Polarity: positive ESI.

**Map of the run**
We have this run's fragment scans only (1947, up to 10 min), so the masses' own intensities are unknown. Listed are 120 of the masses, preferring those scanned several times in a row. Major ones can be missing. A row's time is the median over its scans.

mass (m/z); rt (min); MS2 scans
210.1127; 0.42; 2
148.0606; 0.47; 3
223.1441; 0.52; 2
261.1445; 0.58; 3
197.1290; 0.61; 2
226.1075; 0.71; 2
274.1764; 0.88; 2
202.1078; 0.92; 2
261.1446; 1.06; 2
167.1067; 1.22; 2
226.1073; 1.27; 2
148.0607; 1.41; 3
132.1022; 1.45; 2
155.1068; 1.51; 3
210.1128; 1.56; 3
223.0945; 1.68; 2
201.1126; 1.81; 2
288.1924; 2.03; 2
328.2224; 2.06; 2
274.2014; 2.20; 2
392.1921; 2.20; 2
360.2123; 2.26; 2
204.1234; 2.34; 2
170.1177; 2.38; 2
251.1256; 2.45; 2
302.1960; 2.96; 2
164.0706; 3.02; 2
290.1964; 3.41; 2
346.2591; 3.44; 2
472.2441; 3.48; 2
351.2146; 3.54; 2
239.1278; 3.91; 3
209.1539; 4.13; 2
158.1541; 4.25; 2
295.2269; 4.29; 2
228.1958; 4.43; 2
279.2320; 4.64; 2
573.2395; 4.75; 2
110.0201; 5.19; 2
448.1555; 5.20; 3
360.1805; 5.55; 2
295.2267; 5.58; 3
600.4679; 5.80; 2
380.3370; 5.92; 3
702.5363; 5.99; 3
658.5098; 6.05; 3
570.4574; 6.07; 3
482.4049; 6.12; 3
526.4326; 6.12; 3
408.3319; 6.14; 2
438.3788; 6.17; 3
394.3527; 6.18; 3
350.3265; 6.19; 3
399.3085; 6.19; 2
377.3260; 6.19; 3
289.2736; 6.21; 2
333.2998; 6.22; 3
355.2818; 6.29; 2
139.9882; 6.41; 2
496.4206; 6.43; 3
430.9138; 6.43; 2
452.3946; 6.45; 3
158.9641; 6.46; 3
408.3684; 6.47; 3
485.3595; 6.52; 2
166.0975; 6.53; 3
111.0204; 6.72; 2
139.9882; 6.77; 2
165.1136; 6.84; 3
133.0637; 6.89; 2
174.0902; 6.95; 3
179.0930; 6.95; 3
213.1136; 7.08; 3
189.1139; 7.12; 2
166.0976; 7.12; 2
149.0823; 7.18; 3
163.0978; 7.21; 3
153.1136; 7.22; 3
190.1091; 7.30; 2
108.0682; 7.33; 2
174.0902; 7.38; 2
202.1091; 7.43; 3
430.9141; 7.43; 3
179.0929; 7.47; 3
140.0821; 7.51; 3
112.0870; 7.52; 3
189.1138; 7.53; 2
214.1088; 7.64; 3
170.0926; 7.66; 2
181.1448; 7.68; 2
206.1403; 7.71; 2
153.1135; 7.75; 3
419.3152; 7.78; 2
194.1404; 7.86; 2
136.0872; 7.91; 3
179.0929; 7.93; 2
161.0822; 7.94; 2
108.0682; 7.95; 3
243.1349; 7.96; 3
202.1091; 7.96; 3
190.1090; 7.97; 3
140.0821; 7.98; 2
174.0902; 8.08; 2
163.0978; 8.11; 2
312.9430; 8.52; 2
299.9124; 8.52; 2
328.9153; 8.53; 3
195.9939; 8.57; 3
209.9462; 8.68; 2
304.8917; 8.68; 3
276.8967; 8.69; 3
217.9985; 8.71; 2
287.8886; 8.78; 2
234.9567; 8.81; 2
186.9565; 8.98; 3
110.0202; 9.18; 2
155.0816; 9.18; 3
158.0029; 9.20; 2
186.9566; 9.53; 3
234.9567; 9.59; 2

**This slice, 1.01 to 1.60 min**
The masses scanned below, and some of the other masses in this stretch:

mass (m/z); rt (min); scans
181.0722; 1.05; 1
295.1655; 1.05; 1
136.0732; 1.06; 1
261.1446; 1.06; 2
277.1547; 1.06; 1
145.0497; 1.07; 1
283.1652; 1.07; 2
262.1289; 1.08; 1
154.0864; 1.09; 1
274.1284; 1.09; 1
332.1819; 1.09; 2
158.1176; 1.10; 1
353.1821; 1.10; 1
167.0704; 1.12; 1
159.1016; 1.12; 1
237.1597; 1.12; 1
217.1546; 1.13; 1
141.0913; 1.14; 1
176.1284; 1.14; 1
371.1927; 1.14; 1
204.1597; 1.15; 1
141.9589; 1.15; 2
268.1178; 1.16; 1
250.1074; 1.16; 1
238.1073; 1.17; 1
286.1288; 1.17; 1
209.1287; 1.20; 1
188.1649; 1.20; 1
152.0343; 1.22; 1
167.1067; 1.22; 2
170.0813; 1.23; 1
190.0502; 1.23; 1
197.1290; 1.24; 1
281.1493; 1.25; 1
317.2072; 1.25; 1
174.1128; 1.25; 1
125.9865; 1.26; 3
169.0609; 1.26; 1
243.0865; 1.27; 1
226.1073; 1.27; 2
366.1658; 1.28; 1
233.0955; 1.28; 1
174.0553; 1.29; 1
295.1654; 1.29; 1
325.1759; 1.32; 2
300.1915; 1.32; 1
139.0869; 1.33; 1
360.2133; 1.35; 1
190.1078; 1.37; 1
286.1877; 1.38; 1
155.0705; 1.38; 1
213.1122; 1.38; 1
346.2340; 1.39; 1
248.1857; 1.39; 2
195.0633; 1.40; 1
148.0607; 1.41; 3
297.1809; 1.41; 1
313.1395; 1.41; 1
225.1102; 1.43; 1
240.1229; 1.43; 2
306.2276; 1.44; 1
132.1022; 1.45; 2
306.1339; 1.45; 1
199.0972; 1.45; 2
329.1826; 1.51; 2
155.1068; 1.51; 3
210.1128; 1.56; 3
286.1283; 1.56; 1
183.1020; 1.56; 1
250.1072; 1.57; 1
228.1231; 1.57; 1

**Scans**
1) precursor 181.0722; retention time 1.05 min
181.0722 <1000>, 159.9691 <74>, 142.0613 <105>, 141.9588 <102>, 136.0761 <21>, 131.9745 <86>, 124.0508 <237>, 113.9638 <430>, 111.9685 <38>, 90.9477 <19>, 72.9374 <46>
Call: Peaks explained: 142.0613 C5H8N3O2+, 124.0508 C5H6N3O+. Ion formula C7H9N4O2+; adduct and structure open.

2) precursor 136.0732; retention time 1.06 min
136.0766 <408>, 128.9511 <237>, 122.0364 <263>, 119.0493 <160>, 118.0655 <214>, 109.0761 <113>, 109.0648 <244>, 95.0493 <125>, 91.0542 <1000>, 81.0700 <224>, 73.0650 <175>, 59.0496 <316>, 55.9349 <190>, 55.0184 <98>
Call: Peaks explained: 91.0542 C7H7+, 59.0496 C3H7O+. Ion formula probably C8H10NO+. Estimated probability 0.85.

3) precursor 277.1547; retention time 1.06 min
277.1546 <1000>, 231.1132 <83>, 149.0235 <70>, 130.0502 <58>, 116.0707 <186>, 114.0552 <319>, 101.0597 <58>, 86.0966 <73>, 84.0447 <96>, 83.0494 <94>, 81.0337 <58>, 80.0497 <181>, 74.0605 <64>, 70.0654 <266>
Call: Neutral losses: C2H6O to 231.1132. [M]+ of C15H21N2O3; best candidate, uncertain: O=C(O)C1CCCN1C(=O)CCCC[n+]1ccccc1. Estimated probability 0.64. Class: Carboxylic acids and derivatives. This scan alone may not settle the call.
Possible structures for C15H21N2O3 [M]+ (probability):
  O=C(O)C1CCCN1C(=O)CCCC[n+]1ccccc1 64%
  other 36%

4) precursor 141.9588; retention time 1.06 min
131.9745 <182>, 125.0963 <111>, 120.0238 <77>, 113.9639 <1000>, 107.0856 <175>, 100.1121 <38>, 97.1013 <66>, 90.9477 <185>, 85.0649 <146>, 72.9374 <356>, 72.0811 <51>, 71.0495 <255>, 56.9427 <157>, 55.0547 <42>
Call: Reads as iron adduct ion (FeC3H4NO2+). Estimated probability 0.97.

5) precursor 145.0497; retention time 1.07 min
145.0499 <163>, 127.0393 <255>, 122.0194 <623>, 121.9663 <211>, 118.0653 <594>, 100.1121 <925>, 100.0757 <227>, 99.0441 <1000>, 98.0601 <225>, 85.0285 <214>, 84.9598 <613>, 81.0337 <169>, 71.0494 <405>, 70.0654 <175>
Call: Neutral losses: H2O to 127.0393, CH2O2 to 99.0441, C2H4O2 to 85.0285, C2H2O3 to 71.0494. By mass alone: 127.0393 C6H7O3+, 99.0441 C5H7O2+, 85.0285 C4H5O2+, 81.0337 C5H5O+, 71.0494 C4H7O+. No confident formula. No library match.

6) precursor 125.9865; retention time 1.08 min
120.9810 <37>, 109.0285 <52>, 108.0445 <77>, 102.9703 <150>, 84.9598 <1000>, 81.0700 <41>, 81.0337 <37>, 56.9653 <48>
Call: Reads as calcium adduct ion (CaC3H4NO2+). Estimated probability 0.65.

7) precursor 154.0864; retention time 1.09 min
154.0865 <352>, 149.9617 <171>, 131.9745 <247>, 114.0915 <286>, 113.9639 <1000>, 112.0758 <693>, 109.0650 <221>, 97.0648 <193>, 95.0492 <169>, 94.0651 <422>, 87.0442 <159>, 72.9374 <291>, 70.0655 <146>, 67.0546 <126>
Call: Neutral losses: C2H2O to 112.0758, CH3NO to 109.0650, C2H4O2 to 94.0651. Fragment formulas: 112.0758 C6H10NO+, 109.0650 C7H9O+, 97.0648 C6H9O+, 95.0492 C6H7O+, 94.0651 C6H8N+, 87.0442 C4H7O2+. Ion formula probably C8H12NO2+. Estimated probability 0.85.

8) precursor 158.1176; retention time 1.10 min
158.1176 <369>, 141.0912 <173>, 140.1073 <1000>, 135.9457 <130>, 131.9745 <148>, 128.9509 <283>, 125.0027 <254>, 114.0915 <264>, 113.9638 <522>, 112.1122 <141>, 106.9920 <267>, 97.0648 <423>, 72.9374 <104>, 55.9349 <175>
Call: Assigned ions: 141.0912 C8H13O2+, 140.1073 C8H14NO+, 114.0915 C6H12NO+, 97.0648 C6H9O+. Ion formula C8H16NO2+; adduct and structure open. Estimated probability 1.00.

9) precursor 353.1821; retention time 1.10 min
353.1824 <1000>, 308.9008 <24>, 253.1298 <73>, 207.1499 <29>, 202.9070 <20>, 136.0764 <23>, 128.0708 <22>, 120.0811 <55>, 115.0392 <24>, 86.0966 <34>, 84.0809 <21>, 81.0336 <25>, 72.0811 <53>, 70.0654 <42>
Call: By mass alone: 120.0811 C8H10N+, 86.0966 C5H12N+, 81.0336 C5H5O+, 72.0811 C4H10N+, 70.0654 C4H8N+. Ranked ion formulas (unconfirmed): C16H25N4O5+ 0.09. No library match.

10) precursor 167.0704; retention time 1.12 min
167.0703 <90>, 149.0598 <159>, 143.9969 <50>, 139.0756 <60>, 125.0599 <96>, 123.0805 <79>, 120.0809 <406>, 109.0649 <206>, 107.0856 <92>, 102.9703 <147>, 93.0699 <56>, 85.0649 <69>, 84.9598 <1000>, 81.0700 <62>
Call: Neutral losses: H2O to 149.0598. By mass alone: 125.0599 C7H9O2+, 123.0805 C8H11O+, 109.0649 C7H9O+, 107.0856 C8H11+, 85.0649 C5H9O+. No confident formula. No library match.

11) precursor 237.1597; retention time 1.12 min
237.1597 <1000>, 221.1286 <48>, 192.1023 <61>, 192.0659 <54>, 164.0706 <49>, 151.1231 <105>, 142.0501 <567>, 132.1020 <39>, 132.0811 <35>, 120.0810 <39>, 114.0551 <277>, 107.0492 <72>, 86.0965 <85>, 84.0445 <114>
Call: Neutral losses: C2H7N to 192.1023. Ion formula probably C13H21N2O2+. This scan alone may not settle the call. Estimated probability 0.81.

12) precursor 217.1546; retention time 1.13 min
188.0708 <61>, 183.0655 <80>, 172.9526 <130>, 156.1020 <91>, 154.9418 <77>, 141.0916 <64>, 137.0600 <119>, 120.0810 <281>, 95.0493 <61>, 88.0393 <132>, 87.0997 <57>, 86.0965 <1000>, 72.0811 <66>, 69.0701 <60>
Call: Fragments: 156.1020 C8H14NO2+, 141.0916 C8H13O2+, 120.0810 C8H10N+, 88.0393 C3H6NO2+, 86.0965 C5H12N+, 72.0811 C4H10N+. Ion formula probably C10H21N2O3+. Estimated probability 0.59. Class: Carboxylic acids and derivatives.

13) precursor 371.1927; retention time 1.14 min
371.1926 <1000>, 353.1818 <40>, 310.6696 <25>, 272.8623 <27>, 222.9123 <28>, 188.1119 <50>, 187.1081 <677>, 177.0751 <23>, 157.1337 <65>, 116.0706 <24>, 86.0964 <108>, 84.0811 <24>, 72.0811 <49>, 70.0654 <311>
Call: Ion formula probably C16H27N4O6+. Another ion of the same compound would help confirm this. Estimated probability 0.69.

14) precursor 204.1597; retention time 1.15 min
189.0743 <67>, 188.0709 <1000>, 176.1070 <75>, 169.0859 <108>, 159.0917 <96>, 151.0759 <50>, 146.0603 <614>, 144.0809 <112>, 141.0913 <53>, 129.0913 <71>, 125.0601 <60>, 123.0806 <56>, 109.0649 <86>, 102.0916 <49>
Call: Ion formula C10H22NO3+; adduct and structure open. This scan alone may not settle the call. Much of the strong signal is not assigned to this ion.

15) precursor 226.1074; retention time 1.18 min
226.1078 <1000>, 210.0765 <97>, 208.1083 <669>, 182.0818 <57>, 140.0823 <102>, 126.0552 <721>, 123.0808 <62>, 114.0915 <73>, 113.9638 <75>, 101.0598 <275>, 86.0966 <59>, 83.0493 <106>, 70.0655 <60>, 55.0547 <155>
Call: Peaks explained: 126.0552 C6H8NO2+, 101.0598 C5H9O2+, 55.0547 C4H7+. Ion C11H16NO4+, likely [M+H]+ of C11H15NO4; structure open. Estimated probability 0.85.

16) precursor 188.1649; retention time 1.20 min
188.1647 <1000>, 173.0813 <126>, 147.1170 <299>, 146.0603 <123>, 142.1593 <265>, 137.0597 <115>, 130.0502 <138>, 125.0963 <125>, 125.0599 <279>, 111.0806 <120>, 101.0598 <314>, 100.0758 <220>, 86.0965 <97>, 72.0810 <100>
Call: Peaks explained: 142.1593 C9H20N+, 125.0963 C8H13O+, 111.0806 C7H11O+, 101.0598 C5H9O2+, 100.0758 C5H10NO+, 72.0810 C4H10N+. Ion C10H22NO2+, likely [M+H]+ of C10H21NO2; structure open. Estimated probability 0.91.

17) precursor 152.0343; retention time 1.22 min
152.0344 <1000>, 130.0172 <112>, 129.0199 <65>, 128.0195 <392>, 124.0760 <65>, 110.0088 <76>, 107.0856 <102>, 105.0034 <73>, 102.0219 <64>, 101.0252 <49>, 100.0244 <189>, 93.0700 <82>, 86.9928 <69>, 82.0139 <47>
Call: No confident formula. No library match.

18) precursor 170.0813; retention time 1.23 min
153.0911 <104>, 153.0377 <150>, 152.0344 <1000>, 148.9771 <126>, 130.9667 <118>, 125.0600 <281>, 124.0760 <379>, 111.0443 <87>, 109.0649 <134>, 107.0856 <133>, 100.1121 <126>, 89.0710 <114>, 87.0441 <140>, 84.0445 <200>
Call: Neutral losses: CH3NO to 125.0600, CH2O2 to 124.0760. Assigned ions: 125.0600 C7H9O2+, 124.0760 C7H10NO+, 84.0445 C4H6NO+. Ion formula probably C8H12NO3+. Much of the strong signal is not assigned to this ion.

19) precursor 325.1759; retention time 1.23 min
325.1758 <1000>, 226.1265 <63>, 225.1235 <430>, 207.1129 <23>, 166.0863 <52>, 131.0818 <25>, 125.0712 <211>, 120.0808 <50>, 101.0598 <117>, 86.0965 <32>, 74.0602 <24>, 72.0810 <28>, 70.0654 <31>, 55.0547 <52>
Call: Ion formula probably C16H25N2O5+. This scan alone may not settle the call. Estimated probability 0.72.

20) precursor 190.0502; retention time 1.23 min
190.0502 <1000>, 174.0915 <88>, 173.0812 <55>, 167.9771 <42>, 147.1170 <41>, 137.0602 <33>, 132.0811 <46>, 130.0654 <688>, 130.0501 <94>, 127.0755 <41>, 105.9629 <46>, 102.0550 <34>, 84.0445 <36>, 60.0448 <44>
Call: Likely Kynurenic acid, O=C(O)c1cc(=O)c2ccccc2[nH]1 (C10H7NO3, [M+H]+). Estimated probability 0.78. Class: Quinolines and derivatives. This scan alone may not settle the call.
Possible structures for C10H7NO3 [M+H]+ (probability):
  Kynurenic acid, O=C(O)c1cc(=O)c2ccccc2[nH]1 78%
  other 22%

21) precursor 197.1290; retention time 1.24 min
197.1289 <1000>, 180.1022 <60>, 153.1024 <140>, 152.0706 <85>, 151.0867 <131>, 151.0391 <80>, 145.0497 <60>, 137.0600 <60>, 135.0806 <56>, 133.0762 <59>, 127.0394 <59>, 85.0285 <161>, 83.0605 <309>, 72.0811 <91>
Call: Neutral losses: NH3 to 180.1022, C2H7N to 152.0706, C2H6O to 151.0867. Ranked ion formulas (unconfirmed): C10H17N2O2+ 0.82. Under C10H17N2O2+: fragments: 153.1024 C8H13N2O+, 85.0285 C4H5O2+, 83.0605 C4H7N2+. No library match.

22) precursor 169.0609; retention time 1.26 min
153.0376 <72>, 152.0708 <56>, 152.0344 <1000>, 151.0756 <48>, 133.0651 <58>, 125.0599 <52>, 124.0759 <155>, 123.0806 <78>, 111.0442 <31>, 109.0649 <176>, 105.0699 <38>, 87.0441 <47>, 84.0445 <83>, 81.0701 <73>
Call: Fragments: 152.0344 C7H6NO3+, 84.0445 C4H6NO+, 81.0701 C6H9+. Ion formula C7H9N2O3+; adduct and structure open. Estimated probability 0.97.

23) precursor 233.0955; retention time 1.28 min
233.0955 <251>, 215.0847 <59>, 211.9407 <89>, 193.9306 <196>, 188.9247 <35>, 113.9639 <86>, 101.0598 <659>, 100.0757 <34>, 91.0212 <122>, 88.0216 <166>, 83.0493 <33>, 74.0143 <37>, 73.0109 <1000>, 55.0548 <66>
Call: Ion formula probably C9H17N2O3S+. Another ion of the same compound would help confirm this. Estimated probability 0.70.

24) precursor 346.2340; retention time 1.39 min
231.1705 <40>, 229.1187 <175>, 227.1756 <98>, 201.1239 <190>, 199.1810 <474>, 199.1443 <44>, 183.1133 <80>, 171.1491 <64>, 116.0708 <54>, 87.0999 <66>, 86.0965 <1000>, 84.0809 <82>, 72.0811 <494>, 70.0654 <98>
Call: Fragments: 86.0965 C5H12N+, 72.0811 C4H10N+. Ion C16H32N3O5+, likely [M+H]+ of C16H31N3O5; structure open. Estimated probability 0.95. Class: Polypeptides.

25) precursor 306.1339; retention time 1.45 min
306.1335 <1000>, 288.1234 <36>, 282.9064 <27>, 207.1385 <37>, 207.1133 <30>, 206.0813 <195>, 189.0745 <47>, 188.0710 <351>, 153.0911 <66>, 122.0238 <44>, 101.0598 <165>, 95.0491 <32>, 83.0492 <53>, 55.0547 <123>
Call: Fragment formulas: 206.0813 C11H12NO3+, 188.0710 C11H10NO2+, 153.0911 C9H13O2+, 101.0598 C5H9O2+, 83.0492 C5H7O+, 55.0547 C4H7+. Ion formula probably C16H20NO5+. Estimated probability 0.74.

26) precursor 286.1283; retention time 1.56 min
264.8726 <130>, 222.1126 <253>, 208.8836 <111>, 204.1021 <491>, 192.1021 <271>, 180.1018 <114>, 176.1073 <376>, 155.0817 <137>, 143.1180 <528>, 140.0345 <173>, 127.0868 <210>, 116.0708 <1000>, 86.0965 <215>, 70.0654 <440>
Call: Neutral losses: CH2O2 + H2O to 222.1126. Fragments: 204.1021 C12H14NO2+, 116.0708 C5H10NO2+. Ion C13H20NO6+, likely [M+H]+ of C13H19NO6; structure open. Estimated probability 0.82. Class: Carboxylic acids and derivatives.

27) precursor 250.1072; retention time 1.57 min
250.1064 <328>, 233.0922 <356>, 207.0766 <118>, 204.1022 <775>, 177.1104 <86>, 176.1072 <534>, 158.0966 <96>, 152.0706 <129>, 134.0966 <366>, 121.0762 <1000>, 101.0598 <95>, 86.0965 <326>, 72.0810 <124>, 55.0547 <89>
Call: Appears at about the same time as scan 26, and the two masses fit one molecule, C13H19NO6, as [M+H]+ there and [M+H-2H2O]+ here. So this ion is probably C13H16NO4+.

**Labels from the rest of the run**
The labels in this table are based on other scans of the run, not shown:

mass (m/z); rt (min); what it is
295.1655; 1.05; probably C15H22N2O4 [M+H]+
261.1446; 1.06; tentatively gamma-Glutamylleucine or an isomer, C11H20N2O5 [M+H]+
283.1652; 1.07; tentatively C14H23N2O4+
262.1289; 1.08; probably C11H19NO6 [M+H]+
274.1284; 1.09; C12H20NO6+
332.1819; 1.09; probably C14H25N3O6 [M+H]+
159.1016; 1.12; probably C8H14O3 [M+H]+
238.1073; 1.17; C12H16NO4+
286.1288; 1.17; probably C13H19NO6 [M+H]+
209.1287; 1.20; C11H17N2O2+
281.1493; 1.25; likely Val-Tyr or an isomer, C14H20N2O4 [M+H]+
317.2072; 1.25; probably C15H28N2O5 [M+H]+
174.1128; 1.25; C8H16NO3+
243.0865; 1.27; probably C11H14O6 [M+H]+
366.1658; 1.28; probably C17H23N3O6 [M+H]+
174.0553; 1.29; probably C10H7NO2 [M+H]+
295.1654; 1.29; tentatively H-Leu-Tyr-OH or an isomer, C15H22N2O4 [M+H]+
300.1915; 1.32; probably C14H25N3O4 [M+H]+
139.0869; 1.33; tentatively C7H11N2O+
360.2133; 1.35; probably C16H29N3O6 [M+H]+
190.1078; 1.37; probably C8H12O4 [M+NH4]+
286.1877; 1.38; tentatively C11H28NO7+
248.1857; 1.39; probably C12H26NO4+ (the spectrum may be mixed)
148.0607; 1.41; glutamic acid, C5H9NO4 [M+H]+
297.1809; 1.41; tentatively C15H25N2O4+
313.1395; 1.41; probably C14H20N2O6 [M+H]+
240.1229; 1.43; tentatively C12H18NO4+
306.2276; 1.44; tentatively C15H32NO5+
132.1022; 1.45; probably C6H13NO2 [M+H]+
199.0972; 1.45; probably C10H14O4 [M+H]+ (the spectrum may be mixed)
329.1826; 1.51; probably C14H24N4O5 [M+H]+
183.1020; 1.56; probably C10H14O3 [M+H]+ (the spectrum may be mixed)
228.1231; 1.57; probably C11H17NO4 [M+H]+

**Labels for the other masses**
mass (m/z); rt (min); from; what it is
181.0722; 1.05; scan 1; probably C7H9N4O2+
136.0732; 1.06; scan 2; tentatively C8H10NO+
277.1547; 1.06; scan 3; tentatively O=C(O)C1CCCN1C(=O)CCCC[n+]1ccccc1, C15H21N2O3 [M]+
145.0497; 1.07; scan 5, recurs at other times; unassigned (perhaps background, or a peak's tail)
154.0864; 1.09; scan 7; tentatively C8H12NO2+
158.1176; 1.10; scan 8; C8H16NO2+
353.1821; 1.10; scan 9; unassigned
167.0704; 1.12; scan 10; unassigned
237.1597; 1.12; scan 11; tentatively C13H21N2O2+
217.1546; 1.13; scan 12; tentatively C10H21N2O3+
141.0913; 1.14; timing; probably [M+H-H2O]+ of the molecule that gives 159.1016 (C8H14O3)
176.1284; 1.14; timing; probably [M+NH4]+ of the molecule that gives 159.1016 (C8H14O3)
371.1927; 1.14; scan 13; tentatively C16H27N4O6+
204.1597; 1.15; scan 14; probably C10H22NO3+ (the spectrum may be mixed)
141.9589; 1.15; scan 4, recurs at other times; probably an iron adduct ion (perhaps background, or a peak's tail)
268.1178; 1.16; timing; probably [M+H-H2O]+ of the molecule that gives 286.1288 (C13H19NO6)
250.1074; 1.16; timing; probably [M+H-2H2O]+ of the molecule that gives 286.1288 (C13H19NO6)
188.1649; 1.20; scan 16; probably C10H21NO2 [M+H]+
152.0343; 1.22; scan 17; unassigned
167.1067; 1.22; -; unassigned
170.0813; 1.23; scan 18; tentatively C8H12NO3+ (the spectrum may be mixed)
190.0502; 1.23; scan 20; likely Kynurenic acid, C10H7NO3 [M+H]+
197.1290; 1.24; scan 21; unassigned
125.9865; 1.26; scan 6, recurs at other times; probably a calcium adduct ion (perhaps background, or a peak's tail)
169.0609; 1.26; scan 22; C7H9N2O3+
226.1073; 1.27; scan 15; probably C11H15NO4 [M+H]+
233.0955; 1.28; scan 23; tentatively C9H17N2O3S+
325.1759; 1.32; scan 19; tentatively C16H25N2O5+
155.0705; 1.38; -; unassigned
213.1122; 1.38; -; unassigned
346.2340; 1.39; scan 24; probably C16H31N3O5 [M+H]+
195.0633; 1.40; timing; probably [M+Na]+ of the molecule that gives 190.1078 (C8H12O4)
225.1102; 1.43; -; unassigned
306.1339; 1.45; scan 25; tentatively C16H20NO5+
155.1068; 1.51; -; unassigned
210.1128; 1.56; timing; probably [M+H-H2O]+ of the molecule that gives 228.1231 (C11H17NO4)
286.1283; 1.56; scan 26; probably C13H19NO6 [M+H]+
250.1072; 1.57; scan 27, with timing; probably [M+H-2H2O]+ of the molecule that gives 286.1283 (C13H19NO6)

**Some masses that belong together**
- At 1.12 min, 3 masses probably come from one molecule, C8H14O3: 159.1016 [M+H]+, 176.1284 [M+NH4]+ and 141.0913 [M+H-H2O]+.
- At 1.17 min, 3 masses probably come from one molecule, C13H19NO6: 286.1288 [M+H]+, 268.1178 [M+H-H2O]+ and 250.1074 [M+H-2H2O]+.
- At 1.37 min, 2 masses probably come from one molecule, C8H12O4: 190.1078 [M+NH4]+ and 195.0633 [M+Na]+.
- At 1.56 min, 2 masses probably come from one molecule, C13H19NO6: 286.1283 [M+H]+ and 250.1072 [M+H-2H2O]+.
- At 1.57 min, 2 masses probably come from one molecule, C11H17NO4: 228.1231 [M+H]+ and 210.1128 [M+H-H2O]+.